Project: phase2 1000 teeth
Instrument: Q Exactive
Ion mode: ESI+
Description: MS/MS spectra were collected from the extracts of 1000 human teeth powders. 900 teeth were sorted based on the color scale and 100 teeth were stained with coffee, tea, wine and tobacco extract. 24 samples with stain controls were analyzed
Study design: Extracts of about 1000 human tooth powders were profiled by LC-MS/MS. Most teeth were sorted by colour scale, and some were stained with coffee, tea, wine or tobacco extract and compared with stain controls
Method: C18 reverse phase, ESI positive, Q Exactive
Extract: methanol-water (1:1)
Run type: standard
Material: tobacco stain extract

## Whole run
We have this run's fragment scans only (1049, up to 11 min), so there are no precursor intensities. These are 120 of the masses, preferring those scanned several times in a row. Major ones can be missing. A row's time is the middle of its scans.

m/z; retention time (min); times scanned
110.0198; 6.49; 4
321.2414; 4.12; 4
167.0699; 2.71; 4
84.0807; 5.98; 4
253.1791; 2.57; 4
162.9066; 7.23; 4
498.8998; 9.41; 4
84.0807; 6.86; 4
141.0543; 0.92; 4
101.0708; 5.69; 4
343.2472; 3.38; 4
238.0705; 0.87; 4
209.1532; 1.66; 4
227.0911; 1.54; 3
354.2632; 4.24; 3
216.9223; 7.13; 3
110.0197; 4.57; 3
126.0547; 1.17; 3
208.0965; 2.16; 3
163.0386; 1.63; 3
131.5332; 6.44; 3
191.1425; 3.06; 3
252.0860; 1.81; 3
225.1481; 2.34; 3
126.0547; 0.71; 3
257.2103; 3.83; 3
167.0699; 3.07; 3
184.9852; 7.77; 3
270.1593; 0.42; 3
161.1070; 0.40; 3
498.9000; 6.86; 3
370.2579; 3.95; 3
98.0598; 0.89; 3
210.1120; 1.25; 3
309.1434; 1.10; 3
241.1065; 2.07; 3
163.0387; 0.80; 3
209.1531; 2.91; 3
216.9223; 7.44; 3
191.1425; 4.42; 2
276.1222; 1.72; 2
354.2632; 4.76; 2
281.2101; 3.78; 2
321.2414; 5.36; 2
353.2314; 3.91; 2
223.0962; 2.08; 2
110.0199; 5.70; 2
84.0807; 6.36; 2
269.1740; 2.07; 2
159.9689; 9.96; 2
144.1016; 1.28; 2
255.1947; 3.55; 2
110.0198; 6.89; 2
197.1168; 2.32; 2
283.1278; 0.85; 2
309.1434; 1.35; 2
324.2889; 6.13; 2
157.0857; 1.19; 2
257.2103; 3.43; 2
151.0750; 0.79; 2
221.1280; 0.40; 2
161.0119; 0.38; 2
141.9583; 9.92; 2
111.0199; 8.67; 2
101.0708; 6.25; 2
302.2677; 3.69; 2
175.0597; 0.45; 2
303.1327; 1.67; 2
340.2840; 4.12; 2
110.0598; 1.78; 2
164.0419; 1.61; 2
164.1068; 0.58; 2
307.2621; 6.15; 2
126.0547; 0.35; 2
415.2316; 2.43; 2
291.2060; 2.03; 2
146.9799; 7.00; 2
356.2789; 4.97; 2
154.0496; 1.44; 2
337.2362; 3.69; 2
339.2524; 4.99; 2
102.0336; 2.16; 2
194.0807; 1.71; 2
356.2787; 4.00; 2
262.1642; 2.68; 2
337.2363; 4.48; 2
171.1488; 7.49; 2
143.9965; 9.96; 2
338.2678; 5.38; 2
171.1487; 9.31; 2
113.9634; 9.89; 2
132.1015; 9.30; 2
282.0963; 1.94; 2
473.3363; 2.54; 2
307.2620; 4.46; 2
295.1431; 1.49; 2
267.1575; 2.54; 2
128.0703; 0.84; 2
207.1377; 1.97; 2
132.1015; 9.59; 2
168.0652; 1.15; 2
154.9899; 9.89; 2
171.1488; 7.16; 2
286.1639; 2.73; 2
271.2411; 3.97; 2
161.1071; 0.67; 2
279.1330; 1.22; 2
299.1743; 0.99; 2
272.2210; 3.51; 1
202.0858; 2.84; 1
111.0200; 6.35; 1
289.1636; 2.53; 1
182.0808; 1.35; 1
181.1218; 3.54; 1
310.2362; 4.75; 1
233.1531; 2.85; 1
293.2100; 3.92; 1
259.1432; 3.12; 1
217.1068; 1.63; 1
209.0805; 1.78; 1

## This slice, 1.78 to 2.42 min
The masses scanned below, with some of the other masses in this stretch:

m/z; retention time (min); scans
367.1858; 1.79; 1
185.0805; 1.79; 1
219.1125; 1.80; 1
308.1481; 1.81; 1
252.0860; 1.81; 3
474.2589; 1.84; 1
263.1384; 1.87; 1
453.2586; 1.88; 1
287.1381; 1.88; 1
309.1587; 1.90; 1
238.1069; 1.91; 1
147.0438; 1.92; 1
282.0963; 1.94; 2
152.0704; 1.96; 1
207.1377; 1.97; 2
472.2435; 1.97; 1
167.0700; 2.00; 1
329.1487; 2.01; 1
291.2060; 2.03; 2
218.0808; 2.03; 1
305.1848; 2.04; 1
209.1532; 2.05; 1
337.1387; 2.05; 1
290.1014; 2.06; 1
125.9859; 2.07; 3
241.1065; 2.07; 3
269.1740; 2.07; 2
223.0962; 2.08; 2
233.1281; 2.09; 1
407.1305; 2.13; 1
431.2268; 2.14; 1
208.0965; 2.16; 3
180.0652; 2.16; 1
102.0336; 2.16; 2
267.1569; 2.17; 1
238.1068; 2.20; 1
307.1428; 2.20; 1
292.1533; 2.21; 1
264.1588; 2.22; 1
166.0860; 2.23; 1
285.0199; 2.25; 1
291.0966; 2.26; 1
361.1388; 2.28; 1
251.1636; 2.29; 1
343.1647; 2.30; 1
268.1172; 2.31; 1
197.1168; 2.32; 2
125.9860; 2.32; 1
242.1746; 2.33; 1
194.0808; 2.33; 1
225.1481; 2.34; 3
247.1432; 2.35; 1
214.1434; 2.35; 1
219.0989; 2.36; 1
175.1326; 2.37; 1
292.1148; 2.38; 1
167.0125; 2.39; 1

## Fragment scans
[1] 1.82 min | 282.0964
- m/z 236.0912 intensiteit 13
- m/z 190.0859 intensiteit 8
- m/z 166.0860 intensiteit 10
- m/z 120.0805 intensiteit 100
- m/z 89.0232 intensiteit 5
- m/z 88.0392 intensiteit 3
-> C13H16NO6+; most likely C13H15NO6 as [M+H]+. No structure assigned. Confidence 0.99. Class: Carboxylic acids and derivatives.
Possible structures for C13H15NO6 [M+H]+ (probability):
- 0.18 O=C(CC(O)C(=O)O)NC(Cc1ccccc1)C(=O)O (in silico)
- 0.05 O=C(O)CC(O)C(=O)NC(Cc1ccccc1)C(=O)O (in silico)
- 0.77 something else

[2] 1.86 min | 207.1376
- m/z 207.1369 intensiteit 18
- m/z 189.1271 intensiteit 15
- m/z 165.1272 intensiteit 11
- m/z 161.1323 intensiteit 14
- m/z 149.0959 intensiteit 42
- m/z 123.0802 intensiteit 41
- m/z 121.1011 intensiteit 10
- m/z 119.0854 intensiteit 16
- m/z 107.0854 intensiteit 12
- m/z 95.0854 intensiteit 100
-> Ion formula C13H19O2+; adduct and structure open. Confidence 1.00.
Possible structures for C13H18O2 [M+H]+ (probability):
- 0.08 4-Oxo-b-ionone, CC(=O)C=CC1=C(C)C(=O)CCC1(C)C
- 0.05 3,5,5-trimethyl-4-[(E)-3-oxobut-1-enyl]cyclohex-2-en-1-one, CC(=O)C=CC1C(C)=CC(=O)CC1(C)C
- 0.87 something else

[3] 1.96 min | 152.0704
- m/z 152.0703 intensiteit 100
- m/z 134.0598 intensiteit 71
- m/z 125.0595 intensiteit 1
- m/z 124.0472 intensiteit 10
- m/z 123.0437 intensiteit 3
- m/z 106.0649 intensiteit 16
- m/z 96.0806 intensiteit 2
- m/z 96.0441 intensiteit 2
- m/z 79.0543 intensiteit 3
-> Ion formula C8H10NO2+; adduct and structure open. Confidence 1.00.

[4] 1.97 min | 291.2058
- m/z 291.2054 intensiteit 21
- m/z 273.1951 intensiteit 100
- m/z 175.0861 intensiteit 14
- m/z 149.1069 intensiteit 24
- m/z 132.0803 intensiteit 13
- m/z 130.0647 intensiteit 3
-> C17H27N2O2+; most likely C17H26N2O2 as [M+H]+. No structure assigned. Confidence 1.00. Class: Pyridines and derivatives.

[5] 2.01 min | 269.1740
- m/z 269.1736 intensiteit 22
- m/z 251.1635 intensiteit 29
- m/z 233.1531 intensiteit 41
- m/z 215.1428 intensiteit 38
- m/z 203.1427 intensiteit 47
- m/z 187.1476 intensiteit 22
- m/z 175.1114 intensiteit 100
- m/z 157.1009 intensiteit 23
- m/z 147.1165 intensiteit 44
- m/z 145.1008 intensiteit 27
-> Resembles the [M+H]+ spectrum of Verrucarol (CC1=CC2OC3CC(O)C(C)(C2(CO)CC1)C31CO1, m/z 267.1591); the precursor differs by +H2. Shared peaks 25, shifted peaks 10. Ion C15H25O4+, neutral C15H24O4. Most simply two more hydrogens (a reduced form), position undetermined. The formula is firmer than the structure.

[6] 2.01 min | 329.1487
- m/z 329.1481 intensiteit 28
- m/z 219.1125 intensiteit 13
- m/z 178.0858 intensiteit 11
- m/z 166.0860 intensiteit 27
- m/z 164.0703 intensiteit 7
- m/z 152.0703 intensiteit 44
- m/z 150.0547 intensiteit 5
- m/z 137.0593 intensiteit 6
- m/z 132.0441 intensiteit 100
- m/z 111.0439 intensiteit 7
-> C18H21N2O4+; most likely C18H20N2O4 as [M+H]+. No structure assigned. Confidence 0.84.

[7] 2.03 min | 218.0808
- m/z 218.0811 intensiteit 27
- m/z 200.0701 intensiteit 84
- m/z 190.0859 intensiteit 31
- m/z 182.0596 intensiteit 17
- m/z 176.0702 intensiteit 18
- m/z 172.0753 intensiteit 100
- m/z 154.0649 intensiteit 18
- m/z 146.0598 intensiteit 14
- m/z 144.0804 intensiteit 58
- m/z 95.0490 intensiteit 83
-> Ion formula C12H12NO3+; adduct and structure open. Confidence 0.99.

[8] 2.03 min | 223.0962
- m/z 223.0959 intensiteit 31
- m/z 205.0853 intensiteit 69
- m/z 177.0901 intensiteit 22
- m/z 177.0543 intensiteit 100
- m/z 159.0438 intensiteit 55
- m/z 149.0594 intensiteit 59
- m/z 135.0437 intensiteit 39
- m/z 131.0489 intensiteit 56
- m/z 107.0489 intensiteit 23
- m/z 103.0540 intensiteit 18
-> Ion formula C12H15O4+; adduct and structure open. Confidence 1.00.

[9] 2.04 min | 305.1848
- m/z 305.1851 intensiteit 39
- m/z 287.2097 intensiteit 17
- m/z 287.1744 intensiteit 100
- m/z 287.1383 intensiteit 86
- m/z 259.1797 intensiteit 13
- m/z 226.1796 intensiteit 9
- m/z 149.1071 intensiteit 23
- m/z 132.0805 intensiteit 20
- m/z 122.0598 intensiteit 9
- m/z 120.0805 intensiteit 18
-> Mass differences fit H2O to 287.1744, CH2O2 to 259.1797. C17H25N2O3+; most likely C17H24N2O3 as [M+H]+. No structure assigned. Confidence 0.80.
Possible structures for C17H24N2O3 [M+H]+ (probability):
- 0.06 O=C(O)CCCCCCC(=O)N1CCCC1c1cccnc1 (in silico)
- 0.05 CC(CCCCC(=O)N1CCCC1c1cccnc1)C(=O)O (in silico)
- 0.89 something else

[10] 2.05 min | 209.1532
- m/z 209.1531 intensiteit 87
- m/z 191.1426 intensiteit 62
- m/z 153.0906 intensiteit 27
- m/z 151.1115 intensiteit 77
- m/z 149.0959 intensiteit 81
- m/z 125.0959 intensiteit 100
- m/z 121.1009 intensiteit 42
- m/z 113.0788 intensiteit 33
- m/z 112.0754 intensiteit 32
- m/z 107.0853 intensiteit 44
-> Ion formula C13H21O2+; adduct and structure open. Possibly formed in the source. Confidence 1.00.

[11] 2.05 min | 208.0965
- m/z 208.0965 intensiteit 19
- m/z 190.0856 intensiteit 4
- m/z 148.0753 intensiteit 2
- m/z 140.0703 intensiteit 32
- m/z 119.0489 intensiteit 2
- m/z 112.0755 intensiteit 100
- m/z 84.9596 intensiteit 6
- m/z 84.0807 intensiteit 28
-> Likely 1-[2-(furan-2-yl)-2-oxoethyl]piperidin-2-one, O=C(CN1CCCCC1=O)c1ccco1 (C11H13NO3, [M+H]+). Confidence 0.78. Class: Organooxygen compounds.
Possible structures for C11H13NO3 [M+H]+ (probability):
- 0.78 1-[2-(furan-2-yl)-2-oxoethyl]piperidin-2-one, O=C(CN1CCCCC1=O)c1ccco1
- 0.22 something else

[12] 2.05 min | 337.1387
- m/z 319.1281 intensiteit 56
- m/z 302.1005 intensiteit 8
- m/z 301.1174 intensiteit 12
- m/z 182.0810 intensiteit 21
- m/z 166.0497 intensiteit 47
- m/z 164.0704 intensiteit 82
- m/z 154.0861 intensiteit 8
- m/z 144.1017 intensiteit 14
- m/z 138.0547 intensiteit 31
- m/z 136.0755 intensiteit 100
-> Ion formula C16H21N2O6+; adduct and structure open. Confidence 0.98.

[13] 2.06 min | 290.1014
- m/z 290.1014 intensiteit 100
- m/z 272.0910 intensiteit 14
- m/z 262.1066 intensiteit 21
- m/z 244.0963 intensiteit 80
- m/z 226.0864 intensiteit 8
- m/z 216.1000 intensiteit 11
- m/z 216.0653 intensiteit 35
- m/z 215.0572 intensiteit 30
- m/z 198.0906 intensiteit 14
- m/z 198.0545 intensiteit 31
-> C15H16NO5+; most likely C15H15NO5 as [M+H]+. No structure assigned. Confidence 0.93.

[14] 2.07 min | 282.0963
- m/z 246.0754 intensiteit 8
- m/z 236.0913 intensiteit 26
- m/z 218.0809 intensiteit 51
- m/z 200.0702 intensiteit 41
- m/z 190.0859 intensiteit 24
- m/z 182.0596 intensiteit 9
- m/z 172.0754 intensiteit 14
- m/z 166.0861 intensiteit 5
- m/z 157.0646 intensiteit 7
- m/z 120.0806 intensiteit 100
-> C13H16NO6+; most likely C13H15NO6 as [M+H]+. No structure assigned. Confidence 1.00. Class: Carboxylic acids and derivatives.
Possible structures for C13H15NO6 [M+H]+ (probability):
- 0.15 O=C(O)CC(O)C(=O)NC(Cc1ccccc1)C(=O)O (in silico)
- 0.07 O=C(CC(O)C(=O)O)NC(Cc1ccccc1)C(=O)O (in silico)
- 0.78 something else

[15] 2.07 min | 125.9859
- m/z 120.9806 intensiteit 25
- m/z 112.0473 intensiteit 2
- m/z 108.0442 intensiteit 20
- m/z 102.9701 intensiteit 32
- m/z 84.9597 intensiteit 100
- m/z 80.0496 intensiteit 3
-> Likely calcium adduct ion: CaC3H4NO2+. Confidence 0.65.

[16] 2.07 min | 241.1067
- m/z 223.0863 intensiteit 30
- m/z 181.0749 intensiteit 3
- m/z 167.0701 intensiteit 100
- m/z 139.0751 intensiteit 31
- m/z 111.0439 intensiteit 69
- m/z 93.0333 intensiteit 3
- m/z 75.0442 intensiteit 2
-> C12H17O5+; most likely C12H16O5 as [M+H]+. No structure assigned. Confidence 0.79.
Possible structures for C12H16O5 [M+H]+ (probability):
- 0.18 CCOc1cc(C2OCC(CO)O2)ccc1O (in silico)
- 0.82 something else

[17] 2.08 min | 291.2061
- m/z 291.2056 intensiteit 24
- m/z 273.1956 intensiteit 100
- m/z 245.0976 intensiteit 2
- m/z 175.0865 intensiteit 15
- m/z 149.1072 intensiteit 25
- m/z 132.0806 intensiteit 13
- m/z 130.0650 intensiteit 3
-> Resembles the [M+H]+ spectrum of FA 14:0;O amide of nornicotine (m/z 375.3006); the precursor differs by -C6H12. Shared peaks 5, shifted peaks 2. Formula C17H26N2O2, [M+H]+. Most simply C6H12 fewer (shorter chain), position undetermined.

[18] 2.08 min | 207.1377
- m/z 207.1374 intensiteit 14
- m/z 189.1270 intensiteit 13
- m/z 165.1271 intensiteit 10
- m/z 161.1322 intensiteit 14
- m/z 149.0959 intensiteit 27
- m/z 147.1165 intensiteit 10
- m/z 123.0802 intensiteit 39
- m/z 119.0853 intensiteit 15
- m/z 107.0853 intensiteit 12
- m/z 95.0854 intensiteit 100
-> Ion formula C13H19O2+; adduct and structure open. Confidence 1.00.

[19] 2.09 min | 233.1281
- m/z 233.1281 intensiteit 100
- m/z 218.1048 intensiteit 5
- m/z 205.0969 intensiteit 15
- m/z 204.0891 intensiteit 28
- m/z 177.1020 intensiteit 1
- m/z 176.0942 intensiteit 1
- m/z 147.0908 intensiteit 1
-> C13H17N2O2+; most likely C13H16N2O2 as [M+H]+. No structure assigned. Confidence 0.87.

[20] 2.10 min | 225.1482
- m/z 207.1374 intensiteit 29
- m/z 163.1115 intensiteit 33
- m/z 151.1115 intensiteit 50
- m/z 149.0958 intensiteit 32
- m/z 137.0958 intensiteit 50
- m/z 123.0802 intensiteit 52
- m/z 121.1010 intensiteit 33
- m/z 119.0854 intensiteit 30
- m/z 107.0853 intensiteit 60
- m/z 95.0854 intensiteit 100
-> Level 3: related to the [M+H]+ ion of Walleminone, C=C1CC(O)C(O)C(C)C(=O)CC2C1CC2(C)C, with -C2H4 (-28.0313 Da). 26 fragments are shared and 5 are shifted. That gives C13H20O3 ([M+H]+). Treat the relationship as a lead only.

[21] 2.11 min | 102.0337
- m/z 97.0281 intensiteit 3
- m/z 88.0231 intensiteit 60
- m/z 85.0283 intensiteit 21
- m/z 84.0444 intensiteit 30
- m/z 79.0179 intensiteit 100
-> No confident formula. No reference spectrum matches.

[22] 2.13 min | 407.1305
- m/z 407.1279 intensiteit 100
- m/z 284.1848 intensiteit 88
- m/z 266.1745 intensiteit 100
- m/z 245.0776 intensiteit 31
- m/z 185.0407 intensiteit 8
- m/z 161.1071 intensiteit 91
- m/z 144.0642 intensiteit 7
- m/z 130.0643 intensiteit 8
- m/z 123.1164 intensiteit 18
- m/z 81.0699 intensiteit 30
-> Mass differences fit C6H10O5 to 245.0776. Low-mass fragments fit 161.1071 C10H13N2+, 123.1164 C9H15+, 81.0699 C6H9+. No confident formula. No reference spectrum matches.

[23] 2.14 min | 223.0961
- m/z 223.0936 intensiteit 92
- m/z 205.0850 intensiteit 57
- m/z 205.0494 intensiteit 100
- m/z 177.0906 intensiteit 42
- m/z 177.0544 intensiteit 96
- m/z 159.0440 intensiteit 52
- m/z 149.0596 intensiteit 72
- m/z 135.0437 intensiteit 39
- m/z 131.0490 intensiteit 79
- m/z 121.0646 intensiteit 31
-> Mass differences fit H2O to 205.0850, CH2O2 to 177.0906, C2H6O to 177.0544. Low-mass fragments fit 121.0646 C8H9O+. No confident formula. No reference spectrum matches.

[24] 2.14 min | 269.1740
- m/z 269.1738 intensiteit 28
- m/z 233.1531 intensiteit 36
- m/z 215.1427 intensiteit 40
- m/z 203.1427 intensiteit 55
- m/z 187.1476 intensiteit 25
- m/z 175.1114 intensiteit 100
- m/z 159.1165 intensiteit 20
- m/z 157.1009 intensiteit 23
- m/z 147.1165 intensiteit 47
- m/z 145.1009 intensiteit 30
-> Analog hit: Verrucarol | CC1=CC2OC3CC(O)C(C)(C2(CO)CC1)C31CO1 | [M+H]+ | delta +2.0157 | +H2. (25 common, 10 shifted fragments) Likely C15H24O4, observed as [M+H]+. Suggests two more hydrogens (a reduced form). The link is tentative.

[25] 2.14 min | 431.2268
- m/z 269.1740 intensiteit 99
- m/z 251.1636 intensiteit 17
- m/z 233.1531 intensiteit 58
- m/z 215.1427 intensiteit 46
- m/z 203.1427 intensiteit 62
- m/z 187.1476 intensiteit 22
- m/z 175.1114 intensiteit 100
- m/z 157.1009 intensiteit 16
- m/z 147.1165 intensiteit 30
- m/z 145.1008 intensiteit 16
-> C21H35O9+; most likely C21H34O9 as [M+H]+. No structure assigned. Confidence 0.97. Class: Prenol lipids.

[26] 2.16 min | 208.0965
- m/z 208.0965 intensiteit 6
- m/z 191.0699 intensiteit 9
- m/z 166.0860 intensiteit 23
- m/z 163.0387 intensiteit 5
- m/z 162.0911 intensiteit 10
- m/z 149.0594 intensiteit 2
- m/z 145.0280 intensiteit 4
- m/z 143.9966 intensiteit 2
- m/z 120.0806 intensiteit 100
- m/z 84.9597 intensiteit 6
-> Ion formula C11H14NO3+; adduct and structure open. Confidence 1.00.

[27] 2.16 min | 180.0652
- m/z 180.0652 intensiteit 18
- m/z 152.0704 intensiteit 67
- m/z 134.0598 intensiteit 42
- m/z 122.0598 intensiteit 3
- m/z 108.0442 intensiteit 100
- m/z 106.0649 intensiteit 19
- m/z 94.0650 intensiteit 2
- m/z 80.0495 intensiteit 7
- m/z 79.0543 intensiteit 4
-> Ion formula C9H10NO3+; adduct and structure open. Confidence 1.00.
Possible structures (probability):
- 0.17 2-[2-formyl-5-(hydroxymethyl)pyrrol-1-yl]propanoic acid, CC(C(=O)O)n1c(C=O)ccc1CO as [M+H-H2O]+ (in silico)
- 0.04 CC1C(=O)OCc2ccc(C=O)n21 as [M+H]+
- 0.79 something else

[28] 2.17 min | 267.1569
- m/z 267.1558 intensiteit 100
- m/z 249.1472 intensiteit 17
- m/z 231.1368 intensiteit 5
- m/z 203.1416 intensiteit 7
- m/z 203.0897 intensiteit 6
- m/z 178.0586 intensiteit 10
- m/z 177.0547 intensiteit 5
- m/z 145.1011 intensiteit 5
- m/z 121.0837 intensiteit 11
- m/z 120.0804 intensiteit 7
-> Mass differences fit H2O to 249.1472, 2 H2O to 231.1368, CH2O2 + H2O to 203.1416. Low-mass fragments fit 120.0804 C8H10N+. Possible markers: 120.0804 (phenylalanine immonium). No confident formula. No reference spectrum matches.

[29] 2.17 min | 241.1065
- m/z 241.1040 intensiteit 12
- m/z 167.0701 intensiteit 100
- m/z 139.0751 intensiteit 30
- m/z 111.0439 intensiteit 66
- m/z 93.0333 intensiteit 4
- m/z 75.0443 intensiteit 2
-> C12H17O5+; most likely C12H16O5 as [M+H]+. No structure assigned. Confidence 0.79.
Possible structures for C12H16O5 [M+H]+ (probability):
- 0.18 CCOc1cc(C2OCC(CO)O2)ccc1O (in silico)
- 0.82 something else

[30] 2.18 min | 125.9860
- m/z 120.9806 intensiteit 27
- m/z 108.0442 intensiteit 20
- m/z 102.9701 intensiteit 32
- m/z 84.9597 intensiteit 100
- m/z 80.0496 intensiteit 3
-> Likely calcium adduct ion: CaC3H4NO2+. Confidence 0.65.

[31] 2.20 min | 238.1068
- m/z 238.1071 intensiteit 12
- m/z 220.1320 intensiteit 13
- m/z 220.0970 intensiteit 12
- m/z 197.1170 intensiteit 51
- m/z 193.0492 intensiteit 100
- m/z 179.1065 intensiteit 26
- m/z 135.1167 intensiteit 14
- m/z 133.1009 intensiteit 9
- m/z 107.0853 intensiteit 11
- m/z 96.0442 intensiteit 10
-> Ion formula C12H16NO4+; adduct and structure open. Confidence 0.98.

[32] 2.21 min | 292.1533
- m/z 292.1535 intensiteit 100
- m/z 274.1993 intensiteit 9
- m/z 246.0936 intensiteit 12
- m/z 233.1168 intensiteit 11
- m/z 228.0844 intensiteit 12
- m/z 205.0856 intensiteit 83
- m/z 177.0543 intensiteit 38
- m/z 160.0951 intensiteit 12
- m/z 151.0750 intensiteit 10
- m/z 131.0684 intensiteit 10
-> Ion formula C16H22NO4+; adduct and structure open. Confidence 0.93.

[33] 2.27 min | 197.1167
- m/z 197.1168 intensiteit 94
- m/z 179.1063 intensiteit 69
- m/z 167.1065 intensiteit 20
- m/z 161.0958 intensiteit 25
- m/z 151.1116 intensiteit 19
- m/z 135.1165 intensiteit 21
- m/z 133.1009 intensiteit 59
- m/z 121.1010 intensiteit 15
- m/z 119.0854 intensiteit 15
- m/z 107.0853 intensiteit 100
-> Level 3: C11H16O3 | [M+H]+ | Loliolide or isomer | CC1(C)CC(O)CC2(C)OC(=O)C=C12

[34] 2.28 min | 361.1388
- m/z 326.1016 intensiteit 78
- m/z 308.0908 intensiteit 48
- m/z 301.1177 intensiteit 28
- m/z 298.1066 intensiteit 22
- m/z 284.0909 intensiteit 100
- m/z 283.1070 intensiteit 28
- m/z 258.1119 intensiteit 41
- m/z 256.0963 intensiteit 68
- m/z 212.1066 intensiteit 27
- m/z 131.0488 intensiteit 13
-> Formula only (level 4): C18H20N2O6, [M+H]+.

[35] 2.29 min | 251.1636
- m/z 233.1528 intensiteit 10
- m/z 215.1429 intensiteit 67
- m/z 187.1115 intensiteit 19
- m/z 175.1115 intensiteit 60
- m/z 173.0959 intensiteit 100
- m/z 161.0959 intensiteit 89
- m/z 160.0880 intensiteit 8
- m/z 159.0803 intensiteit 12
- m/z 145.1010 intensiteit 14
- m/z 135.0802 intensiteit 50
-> Ion formula C15H23O3+; adduct and structure open. Confidence 1.00.

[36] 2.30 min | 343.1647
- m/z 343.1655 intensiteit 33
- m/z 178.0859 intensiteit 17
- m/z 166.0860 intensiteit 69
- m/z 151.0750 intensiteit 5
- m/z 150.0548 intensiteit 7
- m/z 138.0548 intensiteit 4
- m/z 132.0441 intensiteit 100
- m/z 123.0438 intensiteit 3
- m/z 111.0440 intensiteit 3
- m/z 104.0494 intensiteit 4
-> C19H23N2O4+; most likely C19H22N2O4 as [M+H]+. No structure assigned. Confidence 0.93.
Possible structures for C19H22N2O4 [M+H]+ (probability):
- 0.11 CCOc1cccc(C=NCN=Cc2cccc(OCC)c2O)c1O (in silico)
- 0.08 CCOc1cc(C=NCN=Cc2ccc(O)c(OCC)c2)ccc1O (in silico)
- 0.81 something else

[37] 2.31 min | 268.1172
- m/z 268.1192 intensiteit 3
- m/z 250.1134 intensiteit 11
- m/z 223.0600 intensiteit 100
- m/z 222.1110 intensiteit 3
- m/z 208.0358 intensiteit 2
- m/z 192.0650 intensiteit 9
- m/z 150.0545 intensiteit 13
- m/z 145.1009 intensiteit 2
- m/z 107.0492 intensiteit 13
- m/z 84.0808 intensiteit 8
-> Ion C13H18NO5+; neutral C13H17NO5, RDBE 6; structure open.

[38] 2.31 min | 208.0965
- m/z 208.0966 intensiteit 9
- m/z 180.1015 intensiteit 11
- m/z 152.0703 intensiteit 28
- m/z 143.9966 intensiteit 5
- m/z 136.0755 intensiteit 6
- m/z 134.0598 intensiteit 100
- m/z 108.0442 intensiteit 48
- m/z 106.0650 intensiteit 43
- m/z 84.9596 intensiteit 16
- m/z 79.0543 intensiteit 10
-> Ion formula C11H14NO3+; adduct and structure open. Confidence 1.00.

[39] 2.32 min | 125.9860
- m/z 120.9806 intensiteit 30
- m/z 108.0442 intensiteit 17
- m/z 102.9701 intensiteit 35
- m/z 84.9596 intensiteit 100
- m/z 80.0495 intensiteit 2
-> Likely calcium adduct ion: CaC3H4NO2+. Confidence 0.65.

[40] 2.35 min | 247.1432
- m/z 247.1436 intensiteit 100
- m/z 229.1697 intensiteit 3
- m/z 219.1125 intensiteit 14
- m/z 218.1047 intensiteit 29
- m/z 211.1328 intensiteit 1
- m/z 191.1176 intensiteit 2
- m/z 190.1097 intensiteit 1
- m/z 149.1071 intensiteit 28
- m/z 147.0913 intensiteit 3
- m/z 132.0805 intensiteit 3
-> Mass differences fit C2H4 to 219.1125. Tentative composition C14H19N2O2+. Confidence 0.81.

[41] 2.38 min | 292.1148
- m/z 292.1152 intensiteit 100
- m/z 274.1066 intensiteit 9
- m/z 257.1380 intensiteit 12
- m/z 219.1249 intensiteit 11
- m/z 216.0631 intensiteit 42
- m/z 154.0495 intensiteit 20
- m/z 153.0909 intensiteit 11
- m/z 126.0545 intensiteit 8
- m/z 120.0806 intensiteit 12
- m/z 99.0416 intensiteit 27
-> Low-mass fragments fit 154.0495 C7H8NO3+, 153.0909 C9H13O2+, 126.0545 C6H8NO2+, 120.0806 C8H10N+. Possible markers: 120.0806 (phenylalanine immonium). Candidate ion formulas, none certain: C13H19NNaO5+, score 0.29. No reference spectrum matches.

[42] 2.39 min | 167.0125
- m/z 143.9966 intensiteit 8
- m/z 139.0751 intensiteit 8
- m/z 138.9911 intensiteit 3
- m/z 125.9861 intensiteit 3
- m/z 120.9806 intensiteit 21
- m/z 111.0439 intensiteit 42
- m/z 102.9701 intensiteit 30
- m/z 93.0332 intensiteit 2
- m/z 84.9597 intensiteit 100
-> Likely calcium adduct ion: CaC5H7N2O2+. Confidence 0.71.

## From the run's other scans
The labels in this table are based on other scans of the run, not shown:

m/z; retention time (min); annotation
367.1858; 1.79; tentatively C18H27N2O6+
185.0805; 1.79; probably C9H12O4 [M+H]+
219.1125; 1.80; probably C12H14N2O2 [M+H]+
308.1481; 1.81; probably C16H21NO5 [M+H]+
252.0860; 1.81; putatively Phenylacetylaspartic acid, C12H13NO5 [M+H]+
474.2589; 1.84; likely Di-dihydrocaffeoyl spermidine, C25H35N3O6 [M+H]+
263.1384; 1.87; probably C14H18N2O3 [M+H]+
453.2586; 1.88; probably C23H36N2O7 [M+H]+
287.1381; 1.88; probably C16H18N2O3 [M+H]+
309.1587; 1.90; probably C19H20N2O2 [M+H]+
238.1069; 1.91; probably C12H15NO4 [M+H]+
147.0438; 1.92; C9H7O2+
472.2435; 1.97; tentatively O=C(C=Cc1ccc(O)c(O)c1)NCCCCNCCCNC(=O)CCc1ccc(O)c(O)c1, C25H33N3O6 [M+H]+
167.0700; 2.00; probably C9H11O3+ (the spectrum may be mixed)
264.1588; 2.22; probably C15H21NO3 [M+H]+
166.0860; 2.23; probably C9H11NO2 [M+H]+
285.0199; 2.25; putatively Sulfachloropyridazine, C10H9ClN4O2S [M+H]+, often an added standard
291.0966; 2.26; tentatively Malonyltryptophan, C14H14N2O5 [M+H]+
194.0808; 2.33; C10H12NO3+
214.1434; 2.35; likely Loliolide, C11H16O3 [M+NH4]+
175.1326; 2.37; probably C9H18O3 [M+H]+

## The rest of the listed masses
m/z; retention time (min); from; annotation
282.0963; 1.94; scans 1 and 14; probably C13H15NO6 [M+H]+
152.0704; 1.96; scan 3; C8H10NO2+
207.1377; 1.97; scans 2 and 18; C13H19O2+
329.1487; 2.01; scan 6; probably C18H20N2O4 [M+H]+
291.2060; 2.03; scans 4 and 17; probably C17H26N2O2 [M+H]+
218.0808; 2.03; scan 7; C12H12NO3+
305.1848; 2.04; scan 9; probably C17H24N2O3 [M+H]+
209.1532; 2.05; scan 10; C13H21O2+
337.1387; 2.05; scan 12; C16H21N2O6+
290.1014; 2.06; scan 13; probably C15H15NO5 [M+H]+
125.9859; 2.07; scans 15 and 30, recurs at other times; probably a calcium adduct ion (perhaps background, or a peak's tail)
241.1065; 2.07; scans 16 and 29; probably C12H16O5 [M+H]+
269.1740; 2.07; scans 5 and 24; probably C15H24O4 [M+H]+
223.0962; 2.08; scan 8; C12H15O4+
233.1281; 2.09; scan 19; probably C13H16N2O2 [M+H]+
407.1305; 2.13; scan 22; unassigned
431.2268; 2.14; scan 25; probably C21H34O9 [M+H]+
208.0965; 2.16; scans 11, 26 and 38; likely 1-[2-(furan-2-yl)-2-oxoethyl]piperidin-2-one, C11H13NO3 [M+H]+
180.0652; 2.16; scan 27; C9H10NO3+
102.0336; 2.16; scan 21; unassigned
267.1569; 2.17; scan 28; unassigned
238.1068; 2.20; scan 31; C12H16NO4+
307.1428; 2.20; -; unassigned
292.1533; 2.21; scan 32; C16H22NO4+
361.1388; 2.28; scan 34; probably C18H20N2O6 [M+H]+
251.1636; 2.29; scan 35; C15H23O3+
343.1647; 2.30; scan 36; probably C19H22N2O4 [M+H]+
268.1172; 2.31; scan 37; C13H18NO5+
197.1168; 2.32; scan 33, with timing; probably [M+H]+ of the molecule that gives 214.1434 (likely Loliolide)
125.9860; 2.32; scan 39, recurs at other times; probably a calcium adduct ion (perhaps background, or a peak's tail)
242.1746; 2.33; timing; probably [M+NH4]+ of the molecule that gives 225.1481 (C13H20O3)
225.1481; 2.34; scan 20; probably C13H20O3 [M+H]+
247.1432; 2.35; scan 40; tentatively C14H19N2O2+
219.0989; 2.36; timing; probably [M+Na]+ of the molecule that gives 214.1434 (likely Loliolide)
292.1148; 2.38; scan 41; unassigned
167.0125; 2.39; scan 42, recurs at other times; probably a calcium adduct ion (perhaps background, or a peak's tail)

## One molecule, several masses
- At 2.34 min, 2 masses probably come from one molecule, C13H20O3: 225.1481 [M+H]+ and 242.1746 [M+NH4]+.
- At 2.35 min, 3 masses probably come from one molecule, likely Loliolide (C11H16O3): 214.1434 [M+NH4]+, 197.1168 [M+H]+ and 219.0989 [M+Na]+.